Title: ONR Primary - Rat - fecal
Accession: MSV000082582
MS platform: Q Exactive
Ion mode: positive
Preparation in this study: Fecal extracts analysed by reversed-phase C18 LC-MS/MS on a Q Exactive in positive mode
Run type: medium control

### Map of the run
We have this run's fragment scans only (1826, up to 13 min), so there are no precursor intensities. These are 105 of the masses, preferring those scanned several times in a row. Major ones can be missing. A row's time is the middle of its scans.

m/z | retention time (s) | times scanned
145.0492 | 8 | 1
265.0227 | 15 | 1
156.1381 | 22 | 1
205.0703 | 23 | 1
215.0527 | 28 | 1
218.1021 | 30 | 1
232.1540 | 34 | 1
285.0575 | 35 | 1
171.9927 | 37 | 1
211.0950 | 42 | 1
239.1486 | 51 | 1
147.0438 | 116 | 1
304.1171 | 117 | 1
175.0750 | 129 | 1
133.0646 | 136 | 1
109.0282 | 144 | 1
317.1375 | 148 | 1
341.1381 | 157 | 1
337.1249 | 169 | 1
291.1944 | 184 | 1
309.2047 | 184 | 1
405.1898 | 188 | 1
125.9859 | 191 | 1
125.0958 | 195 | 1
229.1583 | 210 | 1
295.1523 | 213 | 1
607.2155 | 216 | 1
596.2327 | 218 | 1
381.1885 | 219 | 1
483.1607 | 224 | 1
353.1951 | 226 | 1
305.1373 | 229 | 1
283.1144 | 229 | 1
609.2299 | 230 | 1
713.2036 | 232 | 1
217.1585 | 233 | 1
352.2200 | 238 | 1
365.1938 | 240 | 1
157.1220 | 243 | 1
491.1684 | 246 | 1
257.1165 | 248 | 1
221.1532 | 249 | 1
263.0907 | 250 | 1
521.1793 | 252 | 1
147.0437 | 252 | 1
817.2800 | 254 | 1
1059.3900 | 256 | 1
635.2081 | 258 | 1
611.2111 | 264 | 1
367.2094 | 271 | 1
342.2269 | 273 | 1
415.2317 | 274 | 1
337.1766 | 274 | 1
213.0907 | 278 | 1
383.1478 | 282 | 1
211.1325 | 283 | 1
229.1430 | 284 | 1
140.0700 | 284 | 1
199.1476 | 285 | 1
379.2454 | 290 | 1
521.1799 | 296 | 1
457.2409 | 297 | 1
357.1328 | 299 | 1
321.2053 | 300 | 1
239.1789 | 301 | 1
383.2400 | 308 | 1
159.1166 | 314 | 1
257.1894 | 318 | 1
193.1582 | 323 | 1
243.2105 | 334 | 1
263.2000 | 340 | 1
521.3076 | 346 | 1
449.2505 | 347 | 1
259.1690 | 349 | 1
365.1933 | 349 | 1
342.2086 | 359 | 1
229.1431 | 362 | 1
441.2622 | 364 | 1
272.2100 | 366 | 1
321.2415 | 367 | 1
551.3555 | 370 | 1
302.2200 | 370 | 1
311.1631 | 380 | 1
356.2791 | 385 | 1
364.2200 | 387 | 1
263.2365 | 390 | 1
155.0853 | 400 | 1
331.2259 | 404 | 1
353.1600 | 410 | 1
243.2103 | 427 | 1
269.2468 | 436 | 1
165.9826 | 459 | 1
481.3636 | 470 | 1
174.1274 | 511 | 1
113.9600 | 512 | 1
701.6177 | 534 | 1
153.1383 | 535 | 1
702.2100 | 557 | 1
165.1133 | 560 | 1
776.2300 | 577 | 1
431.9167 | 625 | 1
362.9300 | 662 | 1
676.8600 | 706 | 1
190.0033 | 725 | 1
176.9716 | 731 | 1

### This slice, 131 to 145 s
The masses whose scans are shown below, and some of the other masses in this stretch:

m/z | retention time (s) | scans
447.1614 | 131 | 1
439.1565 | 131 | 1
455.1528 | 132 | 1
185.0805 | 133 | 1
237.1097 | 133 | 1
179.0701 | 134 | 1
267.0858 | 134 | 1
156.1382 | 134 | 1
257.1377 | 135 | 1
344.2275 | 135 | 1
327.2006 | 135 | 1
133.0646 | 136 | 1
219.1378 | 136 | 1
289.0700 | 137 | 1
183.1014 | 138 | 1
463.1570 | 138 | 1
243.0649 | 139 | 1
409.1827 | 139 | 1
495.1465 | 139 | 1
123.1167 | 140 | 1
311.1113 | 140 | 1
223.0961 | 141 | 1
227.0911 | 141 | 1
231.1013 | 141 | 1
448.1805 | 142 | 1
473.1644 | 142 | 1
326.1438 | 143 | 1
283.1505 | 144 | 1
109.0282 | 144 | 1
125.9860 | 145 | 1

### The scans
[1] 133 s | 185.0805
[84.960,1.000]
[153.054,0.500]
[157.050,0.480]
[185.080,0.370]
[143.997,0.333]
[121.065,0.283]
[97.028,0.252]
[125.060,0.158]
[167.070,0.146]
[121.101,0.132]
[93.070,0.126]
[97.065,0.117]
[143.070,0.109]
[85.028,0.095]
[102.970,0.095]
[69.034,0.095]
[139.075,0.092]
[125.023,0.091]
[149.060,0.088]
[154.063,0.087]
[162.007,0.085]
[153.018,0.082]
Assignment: Likely formula C9H12O4 ([M+H]+, ion C9H13O4+).
Fragment ions:
m/z 69.034 C4H5O+
m/z 85.028 C4H5O2+
m/z 93.070 C7H9+ (loss of C2H4O4)
m/z 97.028 C5H5O2+ (loss of C4H8O2)
m/z 97.065 C6H9O+ (loss of C3H4O3)
m/z 121.065 C8H9O+ (loss of CH2O2 + H2O)
m/z 125.023 C6H5O3+ (loss of C3H8O)
m/z 125.060 C7H9O2+ (loss of C2H4O2)
m/z 139.075 C8H11O2+ (loss of CH2O2)
m/z 143.070 C7H11O3+ (loss of C2H2O)
m/z 149.060 C9H9O2+ (loss of 2 H2O)
m/z 153.054 C8H9O3+ (loss of CH4O)
m/z 157.050 C7H9O4+ (loss of C2H4)
m/z 167.070 C9H11O3+ (loss of H2O)
m/z 185.080 precursor

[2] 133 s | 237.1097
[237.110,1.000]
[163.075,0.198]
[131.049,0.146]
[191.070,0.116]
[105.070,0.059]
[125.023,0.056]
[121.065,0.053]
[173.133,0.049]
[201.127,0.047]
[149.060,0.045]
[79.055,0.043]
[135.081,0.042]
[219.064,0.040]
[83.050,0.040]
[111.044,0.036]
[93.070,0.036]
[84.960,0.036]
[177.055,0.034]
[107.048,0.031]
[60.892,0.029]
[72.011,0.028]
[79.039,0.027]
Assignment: Fragments with one fitting formula: 111.044 C6H7O2+, 93.070 C7H9+, 83.050 C5H7O+, 79.055 C6H7+, 79.039 C2H7O3+.

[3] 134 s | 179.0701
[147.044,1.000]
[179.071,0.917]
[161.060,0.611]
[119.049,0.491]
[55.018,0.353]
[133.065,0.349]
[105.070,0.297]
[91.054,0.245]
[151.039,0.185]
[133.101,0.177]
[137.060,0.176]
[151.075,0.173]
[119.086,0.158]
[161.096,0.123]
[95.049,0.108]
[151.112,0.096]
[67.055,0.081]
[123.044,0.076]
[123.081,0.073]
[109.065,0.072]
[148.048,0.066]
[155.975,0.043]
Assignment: Putatively Coniferyl aldehyde (C10H10O3, [M+H]+): COc1cc(C=CC=O)ccc1O. Belongs to Benzenoids / Phenols.
Fragment ions:
m/z 55.018 C3H3O+
m/z 67.055 C5H7+
m/z 91.054 C7H7+ benzyl/tropylium
m/z 95.049 C6H7O+ (loss of C4H4O2)
m/z 105.070 C8H9+ (loss of C2H2O3)
m/z 109.065 C7H9O+ (loss of C3H2O2)
m/z 119.049 C8H7O+ (loss of C2H4O2)
m/z 123.044 C7H7O2+ (loss of C3H4O)
m/z 123.081 C8H11O+ (loss of C2O2)
m/z 133.065 C9H9O+ (loss of CH2O2)
m/z 137.060 C8H9O2+ (loss of C2H2O)
m/z 147.044 C9H7O2+ coumaroyl acylium
m/z 151.039 C8H7O3+ (loss of C2H4)
m/z 151.075 C9H11O2+ (loss of CO)
m/z 161.060 C10H9O2+ (loss of H2O)
m/z 179.071 precursor

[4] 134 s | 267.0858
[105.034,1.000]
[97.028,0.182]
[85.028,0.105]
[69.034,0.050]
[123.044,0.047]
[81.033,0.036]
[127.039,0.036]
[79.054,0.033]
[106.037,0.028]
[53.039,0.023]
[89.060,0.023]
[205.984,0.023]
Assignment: Ion formula C13H15O6+; adduct and structure open. Likely class: Benzene and substituted derivatives.
Fragment ions:
m/z 69.034 C4H5O+
m/z 85.028 C4H5O2+
m/z 97.028 C5H5O2+
m/z 105.034 C7H5O+
m/z 123.044 C7H7O2+

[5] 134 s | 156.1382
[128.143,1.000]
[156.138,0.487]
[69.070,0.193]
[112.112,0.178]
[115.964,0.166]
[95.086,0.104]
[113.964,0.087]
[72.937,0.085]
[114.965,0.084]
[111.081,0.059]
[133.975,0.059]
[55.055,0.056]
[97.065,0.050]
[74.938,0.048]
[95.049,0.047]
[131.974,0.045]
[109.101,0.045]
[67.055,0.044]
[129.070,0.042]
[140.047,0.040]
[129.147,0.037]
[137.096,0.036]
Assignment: Likely formula C9H17NO ([M+H]+, ion C9H18NO+).
Fragment ions:
m/z 55.055 C4H7+
m/z 67.055 C5H7+ (loss of C4H11NO)
m/z 69.070 C5H9+ (loss of C4H9NO)
m/z 95.086 C7H11+ (loss of C2H7NO)
m/z 97.065 C6H9O+ (loss of C3H9N)
m/z 109.101 C8H13+ (loss of CH5NO)
m/z 111.081 C7H11O+ (loss of C2H7N)
m/z 112.112 C7H14N+ (loss of C2H4O)
m/z 128.143 C8H18N+ (loss of CO)
m/z 156.138 precursor

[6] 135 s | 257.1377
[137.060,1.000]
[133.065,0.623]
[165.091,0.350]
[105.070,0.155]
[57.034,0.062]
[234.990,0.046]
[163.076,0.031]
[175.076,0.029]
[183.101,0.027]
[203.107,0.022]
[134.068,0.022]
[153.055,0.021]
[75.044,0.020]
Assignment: Tentatively 2-[4-(3-Hydroxypropyl)-2-methoxyphenoxy]-1,3-propanediol, COc1cc(CCCO)ccc1OC(CO)CO (C13H20O5, [M+H]+). Likely class: Phenol ethers.
Candidates for C13H20O5 [M+H]+, with the chance of each:
2-[4-(3-Hydroxypropyl)-2-methoxyphenoxy]-1,3-propanediol, COc1cc(CCCO)ccc1OC(CO)CO, p=64%
none of these, p=36%
Fragment ions:
m/z 57.034 C3H5O+
m/z 105.070 C8H9+
m/z 133.065 C9H9O+
m/z 137.060 C8H9O2+
m/z 165.091 C10H13O2+ (loss of C3H8O3)

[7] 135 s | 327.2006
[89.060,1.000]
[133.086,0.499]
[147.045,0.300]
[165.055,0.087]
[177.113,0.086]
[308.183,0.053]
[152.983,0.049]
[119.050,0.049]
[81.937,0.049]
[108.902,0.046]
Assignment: [M+H]+ of C14H30O8, probably heptaethylene glycol, OCCOCCOCCOCCOCCOCCOCCO. Likely class: Organooxygen compounds.
Candidates for C14H30O8 [M+H]+, with the chance of each:
heptaethylene glycol, OCCOCCOCCOCCOCCOCCOCCO, p=89%
none of these, p=11%
Fragment ions:
m/z 89.060 C4H9O2+
m/z 119.050 C8H7O+
m/z 133.086 C6H13O3+
m/z 147.045 C9H7O2+
m/z 165.055 C9H9O3+
m/z 177.113 C8H17O4+

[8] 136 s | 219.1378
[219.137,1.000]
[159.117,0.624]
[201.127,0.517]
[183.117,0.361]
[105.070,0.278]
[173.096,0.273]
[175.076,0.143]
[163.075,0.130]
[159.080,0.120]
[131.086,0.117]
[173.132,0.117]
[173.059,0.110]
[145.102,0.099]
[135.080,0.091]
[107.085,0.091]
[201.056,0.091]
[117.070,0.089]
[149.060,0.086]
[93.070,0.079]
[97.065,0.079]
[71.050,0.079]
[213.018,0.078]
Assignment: Ion formula C14H19O2+; adduct and structure open.
Fragment ions:
m/z 71.050 C4H7O+
m/z 93.070 C7H9+
m/z 97.065 C6H9O+
m/z 105.070 C8H9+
m/z 107.085 C8H11+
m/z 117.070 C9H9+
m/z 131.086 C10H11+ (loss of C4H8O2)
m/z 135.080 C9H11O+ (loss of C5H8O)
m/z 145.102 C11H13+ (loss of C3H6O2)
m/z 149.060 C9H9O2+ (loss of C5H10)
m/z 159.080 C11H11O+ (loss of C3H8O)
m/z 159.117 C12H15+ (loss of C2H4O2)
m/z 163.075 C10H11O2+ (loss of C4H8)
m/z 173.096 C12H13O+ (loss of C2H6O)
m/z 173.132 C13H17+ (loss of CH2O2)
m/z 175.076 C11H11O2+ (loss of C3H8)
m/z 183.117 C14H15+ (loss of 2 H2O)
m/z 201.127 C14H17O+ (loss of H2O)
m/z 219.137 precursor

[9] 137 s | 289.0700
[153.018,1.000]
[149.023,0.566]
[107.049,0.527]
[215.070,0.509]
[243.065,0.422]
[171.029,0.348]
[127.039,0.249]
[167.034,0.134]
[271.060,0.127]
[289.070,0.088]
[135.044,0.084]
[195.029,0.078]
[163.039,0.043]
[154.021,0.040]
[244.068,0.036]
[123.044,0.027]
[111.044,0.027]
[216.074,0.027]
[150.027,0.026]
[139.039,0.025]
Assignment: Dihydrokaempferol, C15H12O6, [M+H]+, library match (level 2). SMILES c1c(O)cc2c(c1O)C(=O)C(O)C(c1ccc(O)cc1)O2. (Flavonoids).
Fragment ions:
m/z 107.049 C7H7O+
m/z 111.044 C6H7O2+
m/z 123.044 C7H7O2+
m/z 127.039 C6H7O3+
m/z 135.044 C8H7O2+
m/z 139.039 C7H7O3+
m/z 149.023 C8H5O3+
m/z 153.018 C7H5O4+
m/z 163.039 C9H7O3+
m/z 167.034 C8H7O4+
m/z 195.029 C9H7O5+ (loss of C6H6O)
m/z 215.070 C13H11O3+ (loss of C2H2O3)
m/z 243.065 C14H11O4+ (loss of CH2O2)
m/z 271.060 C15H11O5+ (loss of H2O)
m/z 289.070 precursor

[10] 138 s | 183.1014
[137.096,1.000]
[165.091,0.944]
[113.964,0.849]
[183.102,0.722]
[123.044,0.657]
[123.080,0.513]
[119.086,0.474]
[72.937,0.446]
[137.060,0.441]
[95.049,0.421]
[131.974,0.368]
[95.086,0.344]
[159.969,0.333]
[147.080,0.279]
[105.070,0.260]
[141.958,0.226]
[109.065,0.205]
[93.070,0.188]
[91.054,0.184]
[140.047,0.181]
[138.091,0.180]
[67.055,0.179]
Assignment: Likely formula C10H14O3 ([M+H]+, ion C10H15O3+).
Fragment ions:
m/z 67.055 C5H7+
m/z 91.054 C7H7+ (loss of C3H8O3)
m/z 93.070 C7H9+ (loss of C3H6O3)
m/z 95.049 C6H7O+ (loss of C4H8O2)
m/z 95.086 C7H11+ (loss of C3H4O3)
m/z 105.070 C8H9+ (loss of C2H6O3)
m/z 109.065 C7H9O+ (loss of C3H6O2)
m/z 119.086 C9H11+ (loss of CH2O2 + H2O)
m/z 123.044 C7H7O2+ (loss of C3H8O)
m/z 123.080 C8H11O+ (loss of C2H4O2)
m/z 137.060 C8H9O2+ (loss of C2H6O)
m/z 137.096 C9H13O+ (loss of CH2O2)
m/z 140.047 C7H8O3+•
m/z 147.080 C10H11O+ (loss of 2 H2O)
m/z 165.091 C10H13O2+ (loss of H2O)
m/z 183.102 precursor

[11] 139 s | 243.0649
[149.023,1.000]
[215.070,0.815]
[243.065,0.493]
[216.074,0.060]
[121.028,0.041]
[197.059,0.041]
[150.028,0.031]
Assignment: Ion formula C14H11O4+; adduct and structure open.
Fragment ions:
m/z 121.028 C7H5O2+
m/z 149.023 C8H5O3+ (loss of C6H6O)
m/z 197.059 C13H9O2+ (loss of CH2O2)
m/z 215.070 C13H11O3+ (loss of CO)
m/z 243.065 precursor

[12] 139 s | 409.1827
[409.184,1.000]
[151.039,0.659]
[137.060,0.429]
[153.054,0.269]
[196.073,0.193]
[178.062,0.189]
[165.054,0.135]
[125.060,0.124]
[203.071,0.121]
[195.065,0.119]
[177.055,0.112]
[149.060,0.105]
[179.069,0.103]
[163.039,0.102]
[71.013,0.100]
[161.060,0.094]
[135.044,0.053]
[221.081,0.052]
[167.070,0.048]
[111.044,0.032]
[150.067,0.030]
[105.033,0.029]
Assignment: Fragments with one fitting formula: 153.054 C8H9O3+, 137.060 C8H9O2+, 125.060 C7H9O2+, 71.013 C3H3O2+.

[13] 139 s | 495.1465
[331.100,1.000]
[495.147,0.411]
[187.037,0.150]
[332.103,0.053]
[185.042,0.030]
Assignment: Tentatively CC1OC(OCC2OC(OC(=O)C=Cc3ccc(O)cc3)C(O)C(O)C2O)C(O)C(O)C1O or a related isomer (C21H28O12, [M+Na]+).
Candidates for C21H28O12 [M+Na]+, with the chance of each:
CC1OC(OCC2OC(OC(=O)C=Cc3ccc(O)cc3)C(O)C(O)C2O)C(O)C(O)C1O, p=31%
none of these, p=69%
Fragment ions:
m/z 187.037 C9H8NaO3+
m/z 331.100 C12H20NaO9+
m/z 495.147 precursor

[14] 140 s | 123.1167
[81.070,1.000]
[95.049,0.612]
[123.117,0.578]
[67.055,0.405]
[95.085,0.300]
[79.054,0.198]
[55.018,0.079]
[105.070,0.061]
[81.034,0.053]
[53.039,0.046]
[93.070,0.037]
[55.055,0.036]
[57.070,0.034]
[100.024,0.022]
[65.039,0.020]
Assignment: Ion formula C9H15+; adduct and structure open.
Fragment ions:
m/z 53.039 C4H5+ (loss of C5H10)
m/z 67.055 C5H7+ (loss of C4H8)
m/z 79.054 C6H7+ (loss of C3H8)
m/z 81.070 C6H9+ (loss of C3H6)
m/z 95.085 C7H11+ (loss of C2H4)
m/z 123.117 precursor

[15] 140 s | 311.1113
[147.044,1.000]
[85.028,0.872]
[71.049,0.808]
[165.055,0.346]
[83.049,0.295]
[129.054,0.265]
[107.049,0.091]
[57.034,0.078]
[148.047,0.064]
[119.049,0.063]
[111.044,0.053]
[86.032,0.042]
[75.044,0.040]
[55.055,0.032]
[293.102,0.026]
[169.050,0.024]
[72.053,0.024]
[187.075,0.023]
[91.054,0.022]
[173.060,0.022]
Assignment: Best ion formula, uncertain: C15H19O7+.
Fragment ions:
m/z 57.034 C3H5O+
m/z 71.049 C4H7O+
m/z 75.044 C3H7O2+
m/z 83.049 C5H7O+
m/z 85.028 C4H5O2+
m/z 107.049 C7H7O+
m/z 111.044 C6H7O2+
m/z 119.049 C8H7O+
m/z 129.054 C6H9O3+
m/z 147.044 C9H7O2+
m/z 165.055 C9H9O3+

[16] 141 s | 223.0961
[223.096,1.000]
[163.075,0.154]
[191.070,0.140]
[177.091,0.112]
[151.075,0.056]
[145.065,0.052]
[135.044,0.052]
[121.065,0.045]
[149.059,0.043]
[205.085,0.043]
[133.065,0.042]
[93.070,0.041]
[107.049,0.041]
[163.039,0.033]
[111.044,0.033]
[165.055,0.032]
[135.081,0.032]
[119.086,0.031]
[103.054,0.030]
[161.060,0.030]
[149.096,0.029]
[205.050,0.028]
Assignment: Likely formula C12H14O4 ([M+H]+, ion C12H15O4+).
Fragment ions:
m/z 93.070 C7H9+
m/z 103.054 C8H7+
m/z 107.049 C7H7O+
m/z 111.044 C6H7O2+
m/z 119.086 C9H11+
m/z 121.065 C8H9O+
m/z 133.065 C9H9O+ (loss of C3H6O3)
m/z 135.044 C8H7O2+ (loss of C4H8O2)
m/z 135.081 C9H11O+ (loss of C3H4O3)
m/z 145.065 C10H9O+ (loss of C2H6O3)
m/z 149.059 C9H9O2+ (loss of C3H6O2)
m/z 149.096 C10H13O+ (loss of C2H2O3)
m/z 151.075 C9H11O2+ (loss of C3H4O2)
m/z 161.060 C10H9O2+ (loss of C2H6O2)
m/z 163.039 C9H7O3+ (loss of C3H8O)
m/z 163.075 C10H11O2+ (loss of C2H4O2)
m/z 165.055 C9H9O3+ (loss of C3H6O)
m/z 177.091 C11H13O2+ (loss of CH2O2)
m/z 191.070 C11H11O3+ (loss of CH4O)
m/z 205.085 C12H13O3+ (loss of H2O)
m/z 223.096 precursor

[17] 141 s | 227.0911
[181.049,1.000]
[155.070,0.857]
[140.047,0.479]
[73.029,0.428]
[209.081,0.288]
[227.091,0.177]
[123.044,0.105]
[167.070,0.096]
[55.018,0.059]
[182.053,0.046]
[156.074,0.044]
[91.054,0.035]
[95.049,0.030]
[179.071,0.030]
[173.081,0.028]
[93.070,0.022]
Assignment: [M+H]+ of C11H14O5, probably COc1cc(C(=O)CCO)cc(OC)c1O. Likely class: Organooxygen compounds.
Candidates for C11H14O5 [M+H]+, with the chance of each:
COc1cc(C(=O)CCO)cc(OC)c1O, p=73%
none of these, p=27%
Fragment ions:
m/z 55.018 C3H3O+
m/z 73.029 C3H5O2+
m/z 123.044 C7H7O2+
m/z 140.047 C7H8O3+•
m/z 155.070 C8H11O3+ (loss of C3H4O2)
m/z 167.070 C9H11O3+ (loss of C2H4O2)
m/z 181.049 C9H9O4+ (loss of C2H6O)
m/z 209.081 C11H13O4+ (loss of H2O)
m/z 227.091 precursor

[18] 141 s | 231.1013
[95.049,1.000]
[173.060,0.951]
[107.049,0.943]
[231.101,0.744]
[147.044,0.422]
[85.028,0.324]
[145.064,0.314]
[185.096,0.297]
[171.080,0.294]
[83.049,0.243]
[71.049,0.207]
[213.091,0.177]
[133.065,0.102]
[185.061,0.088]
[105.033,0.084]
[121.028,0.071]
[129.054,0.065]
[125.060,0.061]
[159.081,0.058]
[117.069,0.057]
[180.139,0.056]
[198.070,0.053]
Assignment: Ion formula C14H15O3+; adduct and structure open.
Fragment ions:
m/z 71.049 C4H7O+
m/z 83.049 C5H7O+
m/z 85.028 C4H5O2+
m/z 95.049 C6H7O+
m/z 105.033 C7H5O+
m/z 107.049 C7H7O+
m/z 117.069 C9H9+
m/z 121.028 C7H5O2+
m/z 125.060 C7H9O2+
m/z 129.054 C6H9O3+
m/z 133.065 C9H9O+ (loss of C5H6O2)
m/z 145.064 C10H9O+ (loss of C4H6O2)
m/z 147.044 C9H7O2+ (loss of C5H8O)
m/z 159.081 C11H11O+ (loss of C3H4O2)
m/z 171.080 C12H11O+ (loss of C2H4O2)
m/z 173.060 C11H9O2+ (loss of C3H6O)
m/z 185.096 C13H13O+ (loss of CH2O2)
m/z 213.091 C14H13O2+ (loss of H2O)
m/z 231.101 precursor

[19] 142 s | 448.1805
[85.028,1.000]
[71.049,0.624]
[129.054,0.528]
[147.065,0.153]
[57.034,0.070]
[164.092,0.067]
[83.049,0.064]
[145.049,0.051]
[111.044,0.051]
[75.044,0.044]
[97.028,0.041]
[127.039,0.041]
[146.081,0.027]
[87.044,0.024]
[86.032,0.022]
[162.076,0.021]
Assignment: Level 3: related to the [M+NH4]+ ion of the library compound, COC(=O)c1ccccc1OC1OC(CO)C(O)C(O)C1OC1OC(C)C(O)C(O)C1O, with -CH2O (-30.0106 Da). Likely C19H26O11, observed as [M+NH4]+. The scaffold is a hypothesis.
Fragment ions:
m/z 57.034 C3H5O+
m/z 71.049 C4H7O+
m/z 75.044 C3H7O2+
m/z 83.049 C5H7O+
m/z 85.028 C4H5O2+
m/z 87.044 C4H7O2+
m/z 97.028 C5H5O2+
m/z 111.044 C6H7O2+
m/z 127.039 C6H7O3+
m/z 129.054 C6H9O3+
m/z 145.049 C6H9O4+
m/z 147.065 C6H11O4+
m/z 164.092 C6H14NO4+

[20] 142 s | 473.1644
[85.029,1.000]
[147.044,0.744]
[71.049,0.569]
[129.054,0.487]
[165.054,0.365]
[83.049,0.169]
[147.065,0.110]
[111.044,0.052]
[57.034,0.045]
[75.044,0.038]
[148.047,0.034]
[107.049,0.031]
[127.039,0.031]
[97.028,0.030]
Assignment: Comes out with scan 13, and the two masses fit one molecule, C21H28O12, as [M+Na]+ there and [M+H]+ here. So this ion is probably C21H29O12+.
Fragment ions:
m/z 57.034 C3H5O+
m/z 71.049 C4H7O+
m/z 83.049 C5H7O+
m/z 85.029 C4H5O2+
m/z 111.044 C6H7O2+
m/z 129.054 C6H9O3+
m/z 147.044 C9H7O2+
m/z 147.065 C6H11O4+
m/z 165.054 C9H9O3+

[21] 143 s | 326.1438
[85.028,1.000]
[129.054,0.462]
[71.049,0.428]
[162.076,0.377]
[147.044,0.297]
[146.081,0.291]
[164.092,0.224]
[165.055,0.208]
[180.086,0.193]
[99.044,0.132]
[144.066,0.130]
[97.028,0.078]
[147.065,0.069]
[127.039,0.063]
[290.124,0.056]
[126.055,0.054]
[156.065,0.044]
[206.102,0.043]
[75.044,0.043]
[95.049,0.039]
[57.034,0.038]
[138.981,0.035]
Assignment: Ion formula C12H24NO9+; adduct and structure open.
Fragment ions:
m/z 71.049 C4H7O+
m/z 75.044 C3H7O2+
m/z 85.028 C4H5O2+
m/z 97.028 C5H5O2+
m/z 99.044 C5H7O2+
m/z 126.055 C6H8NO2+
m/z 127.039 C6H7O3+
m/z 129.054 C6H9O3+
m/z 144.066 C6H10NO3+
m/z 146.081 C6H12NO3+
m/z 147.044 C9H7O2+
m/z 147.065 C6H11O4+
m/z 156.065 C7H10NO3+
m/z 162.076 C6H12NO4+
m/z 164.092 C6H14NO4+
m/z 165.055 C9H9O3+
m/z 180.086 C6H14NO5+
m/z 206.102 C8H16NO5+
m/z 290.124 C12H20NO7+ (loss of 2 H2O)

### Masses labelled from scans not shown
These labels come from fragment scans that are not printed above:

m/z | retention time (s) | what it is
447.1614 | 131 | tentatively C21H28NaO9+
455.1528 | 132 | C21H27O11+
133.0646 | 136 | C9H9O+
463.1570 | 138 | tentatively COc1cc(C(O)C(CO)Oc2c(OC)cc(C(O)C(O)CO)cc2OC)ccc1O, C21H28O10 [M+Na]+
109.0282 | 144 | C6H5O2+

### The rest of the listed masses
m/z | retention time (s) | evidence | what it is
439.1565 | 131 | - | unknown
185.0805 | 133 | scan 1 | probably C9H12O4 [M+H]+
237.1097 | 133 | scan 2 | unknown
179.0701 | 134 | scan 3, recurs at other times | putatively Coniferyl aldehyde, C10H10O3 [M+H]+ (perhaps background, or a peak's tail)
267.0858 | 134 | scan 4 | C13H15O6+
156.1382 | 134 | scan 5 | probably C9H17NO [M+H]+
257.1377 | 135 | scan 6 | tentatively 2-[4-(3-Hydroxypropyl)-2-methoxyphenoxy]-1,3-propanediol, C13H20O5 [M+H]+
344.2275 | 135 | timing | probably [M+NH4]+ of the molecule that gives 327.2006 (likely heptaethylene glycol), usually a lab contaminant
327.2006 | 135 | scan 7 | likely heptaethylene glycol, C14H30O8 [M+H]+, usually a lab contaminant
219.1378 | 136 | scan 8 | C14H19O2+
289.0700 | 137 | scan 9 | putatively Dihydrokaempferol, C15H12O6 [M+H]+
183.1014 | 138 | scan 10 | probably C10H14O3 [M+H]+
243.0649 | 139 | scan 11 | C14H11O4+
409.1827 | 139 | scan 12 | unknown
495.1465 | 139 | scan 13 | tentatively CC1OC(OCC2OC(OC(=O)C=Cc3ccc(O)cc3)C(O)C(O)C2O)C(O)C(O)C1O or an isomer, C21H28O12 [M+Na]+
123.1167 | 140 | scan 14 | C9H15+
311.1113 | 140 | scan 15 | tentatively C15H19O7+
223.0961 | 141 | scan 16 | probably C12H14O4 [M+H]+
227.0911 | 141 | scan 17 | likely COc1cc(C(=O)CCO)cc(OC)c1O, C11H14O5 [M+H]+
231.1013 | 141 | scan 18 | C14H15O3+
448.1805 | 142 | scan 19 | probably C19H26O11 [M+NH4]+
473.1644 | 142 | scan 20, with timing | probably [M+H]+ of the molecule that gives 495.1465 (C21H28O12)
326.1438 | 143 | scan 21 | C12H24NO9+
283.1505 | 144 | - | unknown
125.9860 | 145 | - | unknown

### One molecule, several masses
- At 135 s, 2 masses probably come from one molecule, likely heptaethylene glycol (C14H30O8), usually a lab contaminant: 327.2006 [M+H]+ and 344.2275 [M+NH4]+.
- At 139 s, 2 masses probably come from one molecule, tentatively CC1OC(OCC2OC(OC(=O)C=Cc3ccc(O)cc3)C(O)C(O)C2O)C(O)C(O)C1O or an isomer (C21H28O12): 495.1465 [M+Na]+ and 473.1644 [M+H]+.